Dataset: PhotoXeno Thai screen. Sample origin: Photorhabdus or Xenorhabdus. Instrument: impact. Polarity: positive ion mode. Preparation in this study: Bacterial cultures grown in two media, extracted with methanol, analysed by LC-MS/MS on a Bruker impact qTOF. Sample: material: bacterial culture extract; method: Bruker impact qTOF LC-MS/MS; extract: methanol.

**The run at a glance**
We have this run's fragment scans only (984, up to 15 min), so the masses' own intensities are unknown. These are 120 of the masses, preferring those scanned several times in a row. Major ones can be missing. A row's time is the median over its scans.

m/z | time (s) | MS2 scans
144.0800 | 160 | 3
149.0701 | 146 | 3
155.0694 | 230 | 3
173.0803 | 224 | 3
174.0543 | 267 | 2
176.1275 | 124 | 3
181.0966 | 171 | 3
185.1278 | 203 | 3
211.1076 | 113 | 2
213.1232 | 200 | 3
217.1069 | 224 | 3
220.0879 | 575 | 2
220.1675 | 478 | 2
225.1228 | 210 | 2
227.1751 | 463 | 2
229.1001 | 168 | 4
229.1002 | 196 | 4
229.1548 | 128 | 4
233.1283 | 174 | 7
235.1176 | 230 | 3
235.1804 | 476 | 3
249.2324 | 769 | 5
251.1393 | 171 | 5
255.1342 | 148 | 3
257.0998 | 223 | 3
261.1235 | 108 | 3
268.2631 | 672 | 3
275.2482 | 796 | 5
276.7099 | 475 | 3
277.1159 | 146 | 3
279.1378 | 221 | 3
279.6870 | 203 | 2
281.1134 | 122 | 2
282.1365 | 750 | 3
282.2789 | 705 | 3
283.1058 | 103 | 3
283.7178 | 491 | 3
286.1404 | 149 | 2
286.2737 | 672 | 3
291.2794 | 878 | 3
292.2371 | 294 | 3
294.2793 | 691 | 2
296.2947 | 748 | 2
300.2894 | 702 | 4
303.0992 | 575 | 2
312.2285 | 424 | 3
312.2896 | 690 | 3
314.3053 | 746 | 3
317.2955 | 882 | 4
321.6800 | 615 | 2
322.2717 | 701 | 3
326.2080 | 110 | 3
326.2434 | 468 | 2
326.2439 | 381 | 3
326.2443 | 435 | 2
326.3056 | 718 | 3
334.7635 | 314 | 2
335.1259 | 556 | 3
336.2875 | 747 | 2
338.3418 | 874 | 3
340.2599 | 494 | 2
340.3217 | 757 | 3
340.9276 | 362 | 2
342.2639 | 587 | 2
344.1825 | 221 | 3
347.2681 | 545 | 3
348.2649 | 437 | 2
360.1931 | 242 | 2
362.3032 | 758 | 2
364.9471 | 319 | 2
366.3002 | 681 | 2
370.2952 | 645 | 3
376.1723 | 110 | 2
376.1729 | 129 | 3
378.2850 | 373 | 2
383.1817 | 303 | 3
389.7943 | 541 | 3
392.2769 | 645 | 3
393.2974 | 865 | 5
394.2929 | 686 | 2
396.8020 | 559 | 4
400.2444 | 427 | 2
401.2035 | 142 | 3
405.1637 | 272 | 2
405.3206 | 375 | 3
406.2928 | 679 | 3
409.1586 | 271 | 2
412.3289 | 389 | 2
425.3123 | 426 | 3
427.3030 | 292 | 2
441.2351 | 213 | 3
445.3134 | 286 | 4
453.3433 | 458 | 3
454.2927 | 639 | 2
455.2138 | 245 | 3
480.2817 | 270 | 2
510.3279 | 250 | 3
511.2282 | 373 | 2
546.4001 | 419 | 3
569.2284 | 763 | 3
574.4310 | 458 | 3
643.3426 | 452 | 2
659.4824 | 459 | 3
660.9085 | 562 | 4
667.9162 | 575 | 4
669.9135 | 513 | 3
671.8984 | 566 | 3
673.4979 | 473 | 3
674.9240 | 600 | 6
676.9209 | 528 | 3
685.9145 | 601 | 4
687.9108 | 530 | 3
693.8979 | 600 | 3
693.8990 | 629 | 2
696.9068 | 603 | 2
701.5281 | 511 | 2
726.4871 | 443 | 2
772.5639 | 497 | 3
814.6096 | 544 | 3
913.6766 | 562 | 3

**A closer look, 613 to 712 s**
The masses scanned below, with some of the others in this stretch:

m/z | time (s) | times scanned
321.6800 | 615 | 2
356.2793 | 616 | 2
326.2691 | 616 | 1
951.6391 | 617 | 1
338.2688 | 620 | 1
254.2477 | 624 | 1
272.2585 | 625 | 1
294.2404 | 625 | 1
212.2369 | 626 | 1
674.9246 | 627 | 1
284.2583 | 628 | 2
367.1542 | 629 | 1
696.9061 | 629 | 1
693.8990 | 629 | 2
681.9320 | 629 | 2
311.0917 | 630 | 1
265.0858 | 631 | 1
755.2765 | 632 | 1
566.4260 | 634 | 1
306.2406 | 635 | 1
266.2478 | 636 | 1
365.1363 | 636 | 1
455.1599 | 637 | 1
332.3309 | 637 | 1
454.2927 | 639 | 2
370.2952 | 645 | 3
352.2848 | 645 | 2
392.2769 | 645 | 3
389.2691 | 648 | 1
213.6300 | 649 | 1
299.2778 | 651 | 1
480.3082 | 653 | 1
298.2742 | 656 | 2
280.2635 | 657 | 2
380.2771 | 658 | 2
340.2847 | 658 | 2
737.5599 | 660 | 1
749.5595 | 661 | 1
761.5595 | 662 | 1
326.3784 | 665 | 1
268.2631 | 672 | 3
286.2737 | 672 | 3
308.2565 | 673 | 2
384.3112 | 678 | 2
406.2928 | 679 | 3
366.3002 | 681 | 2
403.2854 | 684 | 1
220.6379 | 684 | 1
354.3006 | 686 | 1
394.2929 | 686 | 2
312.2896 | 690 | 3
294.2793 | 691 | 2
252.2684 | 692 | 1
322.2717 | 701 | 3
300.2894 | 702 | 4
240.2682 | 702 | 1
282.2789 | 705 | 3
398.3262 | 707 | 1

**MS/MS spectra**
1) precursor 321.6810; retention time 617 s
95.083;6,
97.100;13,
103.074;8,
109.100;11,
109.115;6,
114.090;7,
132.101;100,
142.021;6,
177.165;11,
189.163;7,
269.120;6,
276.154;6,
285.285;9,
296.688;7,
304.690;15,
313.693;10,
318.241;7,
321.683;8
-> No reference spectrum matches. No formula scored well. Low-mass fragments fit 97.100 C7H13+.

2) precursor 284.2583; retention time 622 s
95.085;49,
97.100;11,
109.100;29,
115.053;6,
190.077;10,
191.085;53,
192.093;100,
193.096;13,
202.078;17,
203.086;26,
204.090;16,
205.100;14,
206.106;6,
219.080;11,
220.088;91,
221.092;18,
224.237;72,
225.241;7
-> The ion is C17H34NO2+. Some main peaks are unassigned, so the spectrum may be mixed.

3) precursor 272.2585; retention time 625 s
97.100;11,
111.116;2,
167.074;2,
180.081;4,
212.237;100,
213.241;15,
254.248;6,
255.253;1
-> Likely formula C16H33NO2 ([M+H]+, ion C16H34NO2+). Estimated probability 0.90.
Structure candidates for C16H33NO2 [M+H]+, most likely first: N-(3-hydroxytetradecan-2-yl)acetamide, CCCCCCCCCCCC(O)C(C)NC(C)=O, p=18%; CCCCCCCCCCCC(OC(C)=O)C(C)N (in silico), p=6%; CC(=O)NCCCCCCCCCCCC(C)(C)O (in silico), p=3%; none of these, p=73%
Peak formulas, by exact mass: m/z 254.248 C16H32NO+; m/z 212.237 C14H30N+; m/z 97.100 C7H13+

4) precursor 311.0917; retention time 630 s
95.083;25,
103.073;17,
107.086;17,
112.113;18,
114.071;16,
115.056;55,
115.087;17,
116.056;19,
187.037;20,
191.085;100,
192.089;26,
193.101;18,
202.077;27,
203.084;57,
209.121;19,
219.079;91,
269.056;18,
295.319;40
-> Best ion formula, uncertain: C18H15O5+. Some main peaks are unassigned, so the spectrum may be mixed.

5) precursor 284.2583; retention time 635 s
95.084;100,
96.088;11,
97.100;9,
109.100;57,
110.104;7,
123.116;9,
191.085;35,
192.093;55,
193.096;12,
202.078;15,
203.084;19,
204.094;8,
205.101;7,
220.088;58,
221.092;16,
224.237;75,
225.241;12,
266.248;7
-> The ion is C17H34NO2+. Estimated probability 0.93.
Peak formulas, by exact mass: m/z 266.248 C17H32NO+; m/z 224.237 C15H30N+; m/z 123.116 C9H15+; m/z 109.100 C8H13+; m/z 97.100 C7H13+; m/z 95.084 C7H11+

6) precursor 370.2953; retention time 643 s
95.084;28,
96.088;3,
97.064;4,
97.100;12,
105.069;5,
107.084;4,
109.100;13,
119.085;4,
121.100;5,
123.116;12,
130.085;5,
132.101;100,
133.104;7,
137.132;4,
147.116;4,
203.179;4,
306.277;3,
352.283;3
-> Best ion formula, uncertain: C21H40NO4+. Estimated probability 0.80. Likely class: Carboxylic acids and derivatives.
Peak formulas, by exact mass: m/z 147.116 C11H15+; m/z 132.101 C6H14NO2+; m/z 130.085 C6H12NO2+; m/z 123.116 C9H15+; m/z 121.100 C9H13+; m/z 109.100 C8H13+; m/z 105.069 C8H9+; m/z 97.100 C7H13+; m/z 95.084 C7H11+

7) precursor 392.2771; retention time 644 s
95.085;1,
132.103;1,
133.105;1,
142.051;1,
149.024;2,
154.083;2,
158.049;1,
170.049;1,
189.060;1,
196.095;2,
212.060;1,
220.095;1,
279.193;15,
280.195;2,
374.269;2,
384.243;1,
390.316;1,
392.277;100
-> Likely formula C21H39NO4 ([M+Na]+, ion C21H39NNaO4+). Estimated probability 0.74. Likely class: Carboxylic acids and derivatives. This ion alone may not settle the call.
Peak formulas, by exact mass: m/z 392.277 C21H39NNaO4+ precursor; m/z 220.095 C10H15NNaO3+; m/z 154.083 C6H13NNaO2+; m/z 132.103 C6H14NO2+; m/z 95.085 C7H11+

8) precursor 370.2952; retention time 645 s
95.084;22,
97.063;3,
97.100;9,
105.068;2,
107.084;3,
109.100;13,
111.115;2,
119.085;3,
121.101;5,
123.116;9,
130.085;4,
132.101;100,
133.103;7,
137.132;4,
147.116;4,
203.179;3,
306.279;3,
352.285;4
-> Comes out with scan 7, and together they fit one molecule, C21H39NO4, as [M+Na]+ there and [M+H]+ here. So this ion is probably C21H40NO4+.
Peak formulas, by exact mass: m/z 147.116 C11H15+; m/z 132.101 C6H14NO2+; m/z 130.085 C6H12NO2+; m/z 123.116 C9H15+; m/z 121.101 C9H13+; m/z 109.100 C8H13+; m/z 97.100 C7H13+; m/z 95.084 C7H11+

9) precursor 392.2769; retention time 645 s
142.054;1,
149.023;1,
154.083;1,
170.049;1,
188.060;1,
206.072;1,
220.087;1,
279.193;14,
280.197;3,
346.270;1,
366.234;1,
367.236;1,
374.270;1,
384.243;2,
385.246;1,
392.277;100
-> Likely formula C21H39NO4 ([M+Na]+, ion C21H39NNaO4+). Estimated probability 0.73. Likely class: Carboxylic acids and derivatives. This ion alone may not settle the call.
Peak formulas, by exact mass: m/z 392.277 C21H39NNaO4+ precursor; m/z 346.270 C20H37NNaO2+

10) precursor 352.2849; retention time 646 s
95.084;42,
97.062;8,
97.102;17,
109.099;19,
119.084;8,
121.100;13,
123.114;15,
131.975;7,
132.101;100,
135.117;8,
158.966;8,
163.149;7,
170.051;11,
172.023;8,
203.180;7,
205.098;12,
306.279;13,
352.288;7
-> Best ion formula, uncertain: C21H38NO3+. Estimated probability 0.85.
Peak formulas, by exact mass: m/z 306.279 C20H36NO+; m/z 203.180 C15H23+; m/z 163.149 C12H19+; m/z 135.117 C10H15+; m/z 132.101 C6H14NO2+; m/z 123.114 C9H15+; m/z 121.100 C9H13+; m/z 119.084 C9H11+; m/z 109.099 C8H13+; m/z 97.102 C7H13+; m/z 97.062 C6H9O+; m/z 95.084 C7H11+

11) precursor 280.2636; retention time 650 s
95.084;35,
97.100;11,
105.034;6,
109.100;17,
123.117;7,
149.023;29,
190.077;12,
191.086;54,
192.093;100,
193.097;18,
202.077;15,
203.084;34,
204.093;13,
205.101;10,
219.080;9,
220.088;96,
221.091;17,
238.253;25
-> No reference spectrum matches. No formula scored well. Precursor loses C2H2O to 238.253. Low-mass fragments fit 123.117 C9H15+, 97.100 C7H13+.

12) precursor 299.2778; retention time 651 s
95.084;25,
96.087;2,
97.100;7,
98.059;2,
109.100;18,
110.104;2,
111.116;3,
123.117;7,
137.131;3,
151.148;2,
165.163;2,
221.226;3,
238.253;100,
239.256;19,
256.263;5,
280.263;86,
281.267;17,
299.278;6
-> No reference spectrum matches. Tentative formulas, best first: C16H35N4O+ 0.76. The first would be C16H34N4O as [M+H]+. If C16H35N4O+: fragments: 123.117 C9H15+, 109.100 C8H13+, 97.100 C7H13+, 95.084 C7H11+.

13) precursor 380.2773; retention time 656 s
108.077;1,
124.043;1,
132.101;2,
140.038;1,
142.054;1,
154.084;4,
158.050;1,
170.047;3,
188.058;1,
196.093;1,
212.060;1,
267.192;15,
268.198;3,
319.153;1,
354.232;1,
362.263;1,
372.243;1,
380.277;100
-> Likely formula C20H39NO4 ([M+Na]+, ion C20H39NNaO4+). This ion alone may not settle the call. Estimated probability 0.78.
Peak formulas, by exact mass: m/z 380.277 C20H39NNaO4+ precursor; m/z 362.263 C20H37NNaO3+; m/z 196.093 C8H15NNaO3+; m/z 132.101 C6H14NO2+; m/z 108.077 C5H11NNa+

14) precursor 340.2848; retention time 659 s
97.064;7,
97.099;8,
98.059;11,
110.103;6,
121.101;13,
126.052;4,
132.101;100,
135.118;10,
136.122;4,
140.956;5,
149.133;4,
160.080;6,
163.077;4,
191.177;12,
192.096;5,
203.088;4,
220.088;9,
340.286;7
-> Likely formula C20H37NO3 ([M+H]+, ion C20H38NO3+). Estimated probability 0.80. Likely class: Carboxylic acids and derivatives.
Peak formulas, by exact mass: m/z 340.286 C20H38NO3+ precursor; m/z 191.177 C14H23+; m/z 132.101 C6H14NO2+; m/z 121.101 C9H13+; m/z 98.059 C5H8NO+; m/z 97.099 C7H13+; m/z 97.064 C6H9O+

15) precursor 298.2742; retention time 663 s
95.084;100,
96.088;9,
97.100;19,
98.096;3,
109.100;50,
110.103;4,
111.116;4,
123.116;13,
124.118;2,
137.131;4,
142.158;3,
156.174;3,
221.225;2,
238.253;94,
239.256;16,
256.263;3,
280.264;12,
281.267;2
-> Likely formula C18H35NO2 ([M+H]+, ion C18H36NO2+). Estimated probability 0.73.
Structure candidates for C18H35NO2 [M+H]+, most likely first: CC(=O)NCCCCCCCC=CCCCCCCCO (in silico), p=12%; C=CCCCCCCCCCCCC(O)C(C)NC(C)=O (in silico), p=3%; none of these, p=85%
Peak formulas, by exact mass: m/z 280.264 C18H34NO+; m/z 238.253 C16H32N+; m/z 137.131 C10H17+; m/z 123.116 C9H15+; m/z 109.100 C8H13+; m/z 97.100 C7H13+; m/z 95.084 C7H11+

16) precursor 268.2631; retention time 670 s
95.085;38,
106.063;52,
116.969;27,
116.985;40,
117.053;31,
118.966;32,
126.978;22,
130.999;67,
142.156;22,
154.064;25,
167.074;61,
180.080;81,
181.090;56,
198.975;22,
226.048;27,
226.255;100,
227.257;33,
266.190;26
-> The ion is C17H34NO+. A better scan would help confirm this. Some main peaks are unassigned, so the spectrum may be mixed.

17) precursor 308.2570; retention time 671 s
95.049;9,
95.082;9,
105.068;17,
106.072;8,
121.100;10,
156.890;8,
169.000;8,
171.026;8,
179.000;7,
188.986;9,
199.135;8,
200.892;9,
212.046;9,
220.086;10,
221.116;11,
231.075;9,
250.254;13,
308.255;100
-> The ion is C17H35NNaO2+. This ion alone may not settle the call.

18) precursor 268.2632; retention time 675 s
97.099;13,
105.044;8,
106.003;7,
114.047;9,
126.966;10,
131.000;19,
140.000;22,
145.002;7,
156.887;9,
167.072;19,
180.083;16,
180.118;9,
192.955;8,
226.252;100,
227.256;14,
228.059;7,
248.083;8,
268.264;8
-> The ion is C17H34NO+. A better scan would help confirm this. Estimated probability 0.92.
Structure candidates for C17H33NO [M+H]+, most likely first: CCCCC=CCCCCCCCCCNC(C)=O (in silico), p=13%; none of these, p=87%
Peak formulas, by exact mass: m/z 268.264 C17H34NO+ precursor; m/z 226.252 C15H32N+; m/z 97.099 C7H13+

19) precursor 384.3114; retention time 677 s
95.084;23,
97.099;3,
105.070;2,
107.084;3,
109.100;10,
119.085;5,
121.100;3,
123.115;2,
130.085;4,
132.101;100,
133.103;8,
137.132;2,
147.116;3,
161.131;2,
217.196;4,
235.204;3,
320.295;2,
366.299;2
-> Best ion formula, uncertain: C22H42NO4+. Estimated probability 0.89. Likely class: Carboxylic acids and derivatives.
Peak formulas, by exact mass: m/z 132.101 C6H14NO2+; m/z 130.085 C6H12NO2+; m/z 119.085 C9H11+; m/z 109.100 C8H13+; m/z 95.084 C7H11+

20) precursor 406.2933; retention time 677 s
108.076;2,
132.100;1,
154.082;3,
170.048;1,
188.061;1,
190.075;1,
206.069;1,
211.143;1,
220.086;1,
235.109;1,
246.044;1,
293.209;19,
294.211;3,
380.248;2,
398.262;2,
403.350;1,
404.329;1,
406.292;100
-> Likely formula C22H41NO4 ([M+Na]+, ion C22H41NNaO4+). Estimated probability 0.81. Likely class: Carboxylic acids and derivatives. This ion alone may not settle the call.
Peak formulas, by exact mass: m/z 406.292 C22H41NNaO4+ precursor; m/z 154.082 C6H13NNaO2+; m/z 132.100 C6H14NO2+; m/z 108.076 C5H11NNa+

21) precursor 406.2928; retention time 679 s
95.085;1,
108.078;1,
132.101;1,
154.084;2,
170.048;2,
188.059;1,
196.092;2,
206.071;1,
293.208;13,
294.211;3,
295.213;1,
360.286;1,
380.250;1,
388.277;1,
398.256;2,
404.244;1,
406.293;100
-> Likely formula C22H41NO4 ([M+Na]+, ion C22H41NNaO4+). Estimated probability 0.82. Likely class: Carboxylic acids and derivatives. This ion alone may not settle the call.
Peak formulas, by exact mass: m/z 406.293 C22H41NNaO4+ precursor; m/z 388.277 C22H39NNaO3+; m/z 360.286 C21H39NNaO2+; m/z 196.092 C8H15NNaO3+; m/z 132.101 C6H14NO2+; m/z 95.085 C7H11+

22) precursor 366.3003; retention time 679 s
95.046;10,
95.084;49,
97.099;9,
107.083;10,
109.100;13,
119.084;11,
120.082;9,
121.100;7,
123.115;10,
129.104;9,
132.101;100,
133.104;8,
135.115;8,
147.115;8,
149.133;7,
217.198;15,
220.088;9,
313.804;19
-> Likely formula C22H39NO3 ([M+H]+, ion C22H40NO3+). Estimated probability 0.70.
Peak formulas, by exact mass: m/z 149.133 C11H17+; m/z 147.115 C11H15+; m/z 135.115 C10H15+; m/z 132.101 C6H14NO2+; m/z 123.115 C9H15+; m/z 121.100 C9H13+; m/z 119.084 C9H11+; m/z 109.100 C8H13+; m/z 97.099 C7H13+; m/z 95.084 C7H11+

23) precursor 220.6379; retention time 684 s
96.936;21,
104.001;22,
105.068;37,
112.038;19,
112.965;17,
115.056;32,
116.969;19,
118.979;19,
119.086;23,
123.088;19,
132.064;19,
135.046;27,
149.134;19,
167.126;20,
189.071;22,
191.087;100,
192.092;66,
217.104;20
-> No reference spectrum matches. No formula scored well.

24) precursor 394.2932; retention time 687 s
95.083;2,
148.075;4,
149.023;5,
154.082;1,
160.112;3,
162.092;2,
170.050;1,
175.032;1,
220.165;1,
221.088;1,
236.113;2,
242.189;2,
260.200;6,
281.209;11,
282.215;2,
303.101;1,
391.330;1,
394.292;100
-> Best ion formula, uncertain: C21H41NNaO4+. A better scan would help confirm this. Estimated probability 0.55.
Peak formulas, by exact mass: m/z 394.292 C21H41NNaO4+ precursor; m/z 260.200 C15H27NNaO+; m/z 220.165 C12H23NNaO+; m/z 160.112 C11H14N+; m/z 154.082 C6H13NNaO2+; m/z 148.075 C9H10NO+

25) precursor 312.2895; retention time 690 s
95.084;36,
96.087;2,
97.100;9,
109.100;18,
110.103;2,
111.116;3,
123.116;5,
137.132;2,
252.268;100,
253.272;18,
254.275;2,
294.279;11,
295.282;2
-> Best ion formula, uncertain: C19H38NO2+. Estimated probability 0.74.
Peak formulas, by exact mass: m/z 294.279 C19H36NO+; m/z 252.268 C17H34N+; m/z 123.116 C9H15+; m/z 109.100 C8H13+; m/z 97.100 C7H13+; m/z 95.084 C7H11+

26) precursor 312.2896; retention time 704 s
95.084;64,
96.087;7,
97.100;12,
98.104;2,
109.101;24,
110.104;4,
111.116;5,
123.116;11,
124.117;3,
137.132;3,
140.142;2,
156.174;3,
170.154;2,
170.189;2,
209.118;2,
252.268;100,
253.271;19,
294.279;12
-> Best ion formula, uncertain: C19H38NO2+. Estimated probability 0.74.
Peak formulas, by exact mass: m/z 294.279 C19H36NO+; m/z 252.268 C17H34N+; m/z 123.116 C9H15+; m/z 111.116 C8H15+; m/z 109.101 C8H13+; m/z 97.100 C7H13+; m/z 95.084 C7H11+

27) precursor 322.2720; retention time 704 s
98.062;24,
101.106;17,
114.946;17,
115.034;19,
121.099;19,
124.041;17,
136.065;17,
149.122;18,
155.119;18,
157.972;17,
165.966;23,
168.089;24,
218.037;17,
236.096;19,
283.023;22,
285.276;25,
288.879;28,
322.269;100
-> Best ion formula, uncertain: C20H36NO2+. A better scan would help confirm this. Some main peaks are unassigned, so the spectrum may be mixed.

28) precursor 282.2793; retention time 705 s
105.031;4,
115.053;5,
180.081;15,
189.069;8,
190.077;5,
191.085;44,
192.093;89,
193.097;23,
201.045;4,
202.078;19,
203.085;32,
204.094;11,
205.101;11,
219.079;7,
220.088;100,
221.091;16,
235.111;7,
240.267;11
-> Best ion formula, uncertain: C18H36NO+. A better scan would help confirm this. Some main peaks are unassigned, so the spectrum may be mixed.

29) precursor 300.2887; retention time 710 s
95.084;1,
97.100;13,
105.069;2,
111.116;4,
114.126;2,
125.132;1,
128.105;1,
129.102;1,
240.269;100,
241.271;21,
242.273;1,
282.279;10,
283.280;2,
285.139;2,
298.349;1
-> Likely formula C18H37NO2 ([M+H]+, ion C18H38NO2+). Estimated probability 0.98.
Structure candidates for C18H37NO2 [M+H]+, most likely first: N-[(2S,3R)-3-hydroxyhexadecan-2-yl]acetamide, CCCCCCCCCCCCCC(O)C(C)NC(C)=O, p=22%; N-(16-hydroxyhexadecyl)acetamide, CC(=O)NCCCCCCCCCCCCCCCCO, p=18%; N-(2-hydroxyhexadecan-6-yl)acetamide, CCCCCCCCCCC(CCCC(C)O)NC(C)=O, p=3%; none of these, p=57%
Peak formulas, by exact mass: m/z 282.279 C18H36NO+; m/z 240.269 C16H34N+; m/z 97.100 C7H13+

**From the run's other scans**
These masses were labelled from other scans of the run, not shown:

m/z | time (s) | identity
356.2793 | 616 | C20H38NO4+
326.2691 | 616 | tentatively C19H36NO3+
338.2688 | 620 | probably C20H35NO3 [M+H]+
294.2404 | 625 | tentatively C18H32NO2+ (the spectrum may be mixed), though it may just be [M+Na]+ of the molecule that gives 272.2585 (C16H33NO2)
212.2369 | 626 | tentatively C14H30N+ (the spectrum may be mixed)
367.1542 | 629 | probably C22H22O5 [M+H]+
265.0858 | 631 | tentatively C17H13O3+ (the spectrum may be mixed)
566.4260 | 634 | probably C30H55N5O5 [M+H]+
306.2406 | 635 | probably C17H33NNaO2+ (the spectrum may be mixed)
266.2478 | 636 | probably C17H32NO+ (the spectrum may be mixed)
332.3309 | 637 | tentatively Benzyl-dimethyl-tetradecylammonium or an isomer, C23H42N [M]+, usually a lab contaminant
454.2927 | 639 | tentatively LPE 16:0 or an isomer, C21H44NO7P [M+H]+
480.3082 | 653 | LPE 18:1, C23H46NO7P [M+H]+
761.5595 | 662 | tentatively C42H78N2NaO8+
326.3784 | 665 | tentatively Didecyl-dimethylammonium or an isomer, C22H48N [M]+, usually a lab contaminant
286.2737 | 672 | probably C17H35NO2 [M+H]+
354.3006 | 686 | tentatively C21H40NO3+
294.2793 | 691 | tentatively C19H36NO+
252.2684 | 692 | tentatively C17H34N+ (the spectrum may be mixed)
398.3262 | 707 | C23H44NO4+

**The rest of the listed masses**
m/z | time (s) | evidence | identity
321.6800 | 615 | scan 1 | unknown
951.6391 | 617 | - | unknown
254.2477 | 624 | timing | probably [M+H-H2O]+ of the molecule that gives 272.2585 (C16H33NO2)
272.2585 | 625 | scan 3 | probably C16H33NO2 [M+H]+
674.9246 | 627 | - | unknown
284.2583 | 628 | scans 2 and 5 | probably C17H34NO2+ (the spectrum may be mixed)
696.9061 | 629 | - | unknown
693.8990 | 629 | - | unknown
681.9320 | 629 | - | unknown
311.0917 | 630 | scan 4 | tentatively C18H15O5+ (the spectrum may be mixed)
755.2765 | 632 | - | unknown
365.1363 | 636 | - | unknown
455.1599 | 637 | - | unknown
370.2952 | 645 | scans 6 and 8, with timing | probably [M+H]+ of the molecule that gives 392.2769 (C21H39NO4)
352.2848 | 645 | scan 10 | tentatively C21H38NO3+
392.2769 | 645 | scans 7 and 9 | probably C21H39NO4 [M+Na]+
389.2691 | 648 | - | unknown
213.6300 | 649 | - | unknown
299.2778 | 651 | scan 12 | unknown
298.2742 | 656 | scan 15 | probably C18H35NO2 [M+H]+
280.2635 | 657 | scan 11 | unknown
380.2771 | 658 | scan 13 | probably C20H39NO4 [M+Na]+
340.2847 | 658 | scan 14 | probably C20H37NO3 [M+H]+
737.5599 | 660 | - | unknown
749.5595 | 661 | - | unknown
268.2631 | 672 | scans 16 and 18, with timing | probably [M+H-H2O]+ of the molecule that gives 286.2737 (C17H35NO2)
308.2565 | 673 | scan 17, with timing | probably [M+Na]+ of the molecule that gives 286.2737 (C17H35NO2)
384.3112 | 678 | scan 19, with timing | probably [M+H]+ of the molecule that gives 406.2928 (C22H41NO4)
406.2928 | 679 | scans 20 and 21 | probably C22H41NO4 [M+Na]+
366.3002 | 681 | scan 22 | probably C22H39NO3 [M+H]+
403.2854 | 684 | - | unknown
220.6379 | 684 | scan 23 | unknown
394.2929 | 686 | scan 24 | tentatively C21H41NNaO4+
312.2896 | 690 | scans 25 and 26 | tentatively C19H38NO2+
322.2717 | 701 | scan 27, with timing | tentatively C20H36NO2+ (the spectrum may be mixed), though it may just be [M+Na]+ of the molecule that gives 300.2894 (C18H37NO2)
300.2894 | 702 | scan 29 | probably C18H37NO2 [M+H]+
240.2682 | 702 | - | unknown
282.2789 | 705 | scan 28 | tentatively C18H36NO+ (the spectrum may be mixed)

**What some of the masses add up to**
- At 625 s, 2 masses probably come from one molecule, C16H33NO2: 272.2585 [M+H]+ and 254.2477 [M+H-H2O]+.
- At 645 s, 2 masses probably come from one molecule, C21H39NO4: 392.2769 [M+Na]+ and 370.2952 [M+H]+.
- At 672 s, 3 masses probably come from one molecule, C17H35NO2: 286.2737 [M+H]+, 308.2565 [M+Na]+ and 268.2631 [M+H-H2O]+.
- At 679 s, 2 masses probably come from one molecule, C22H41NO4: 406.2928 [M+Na]+ and 384.3112 [M+H]+.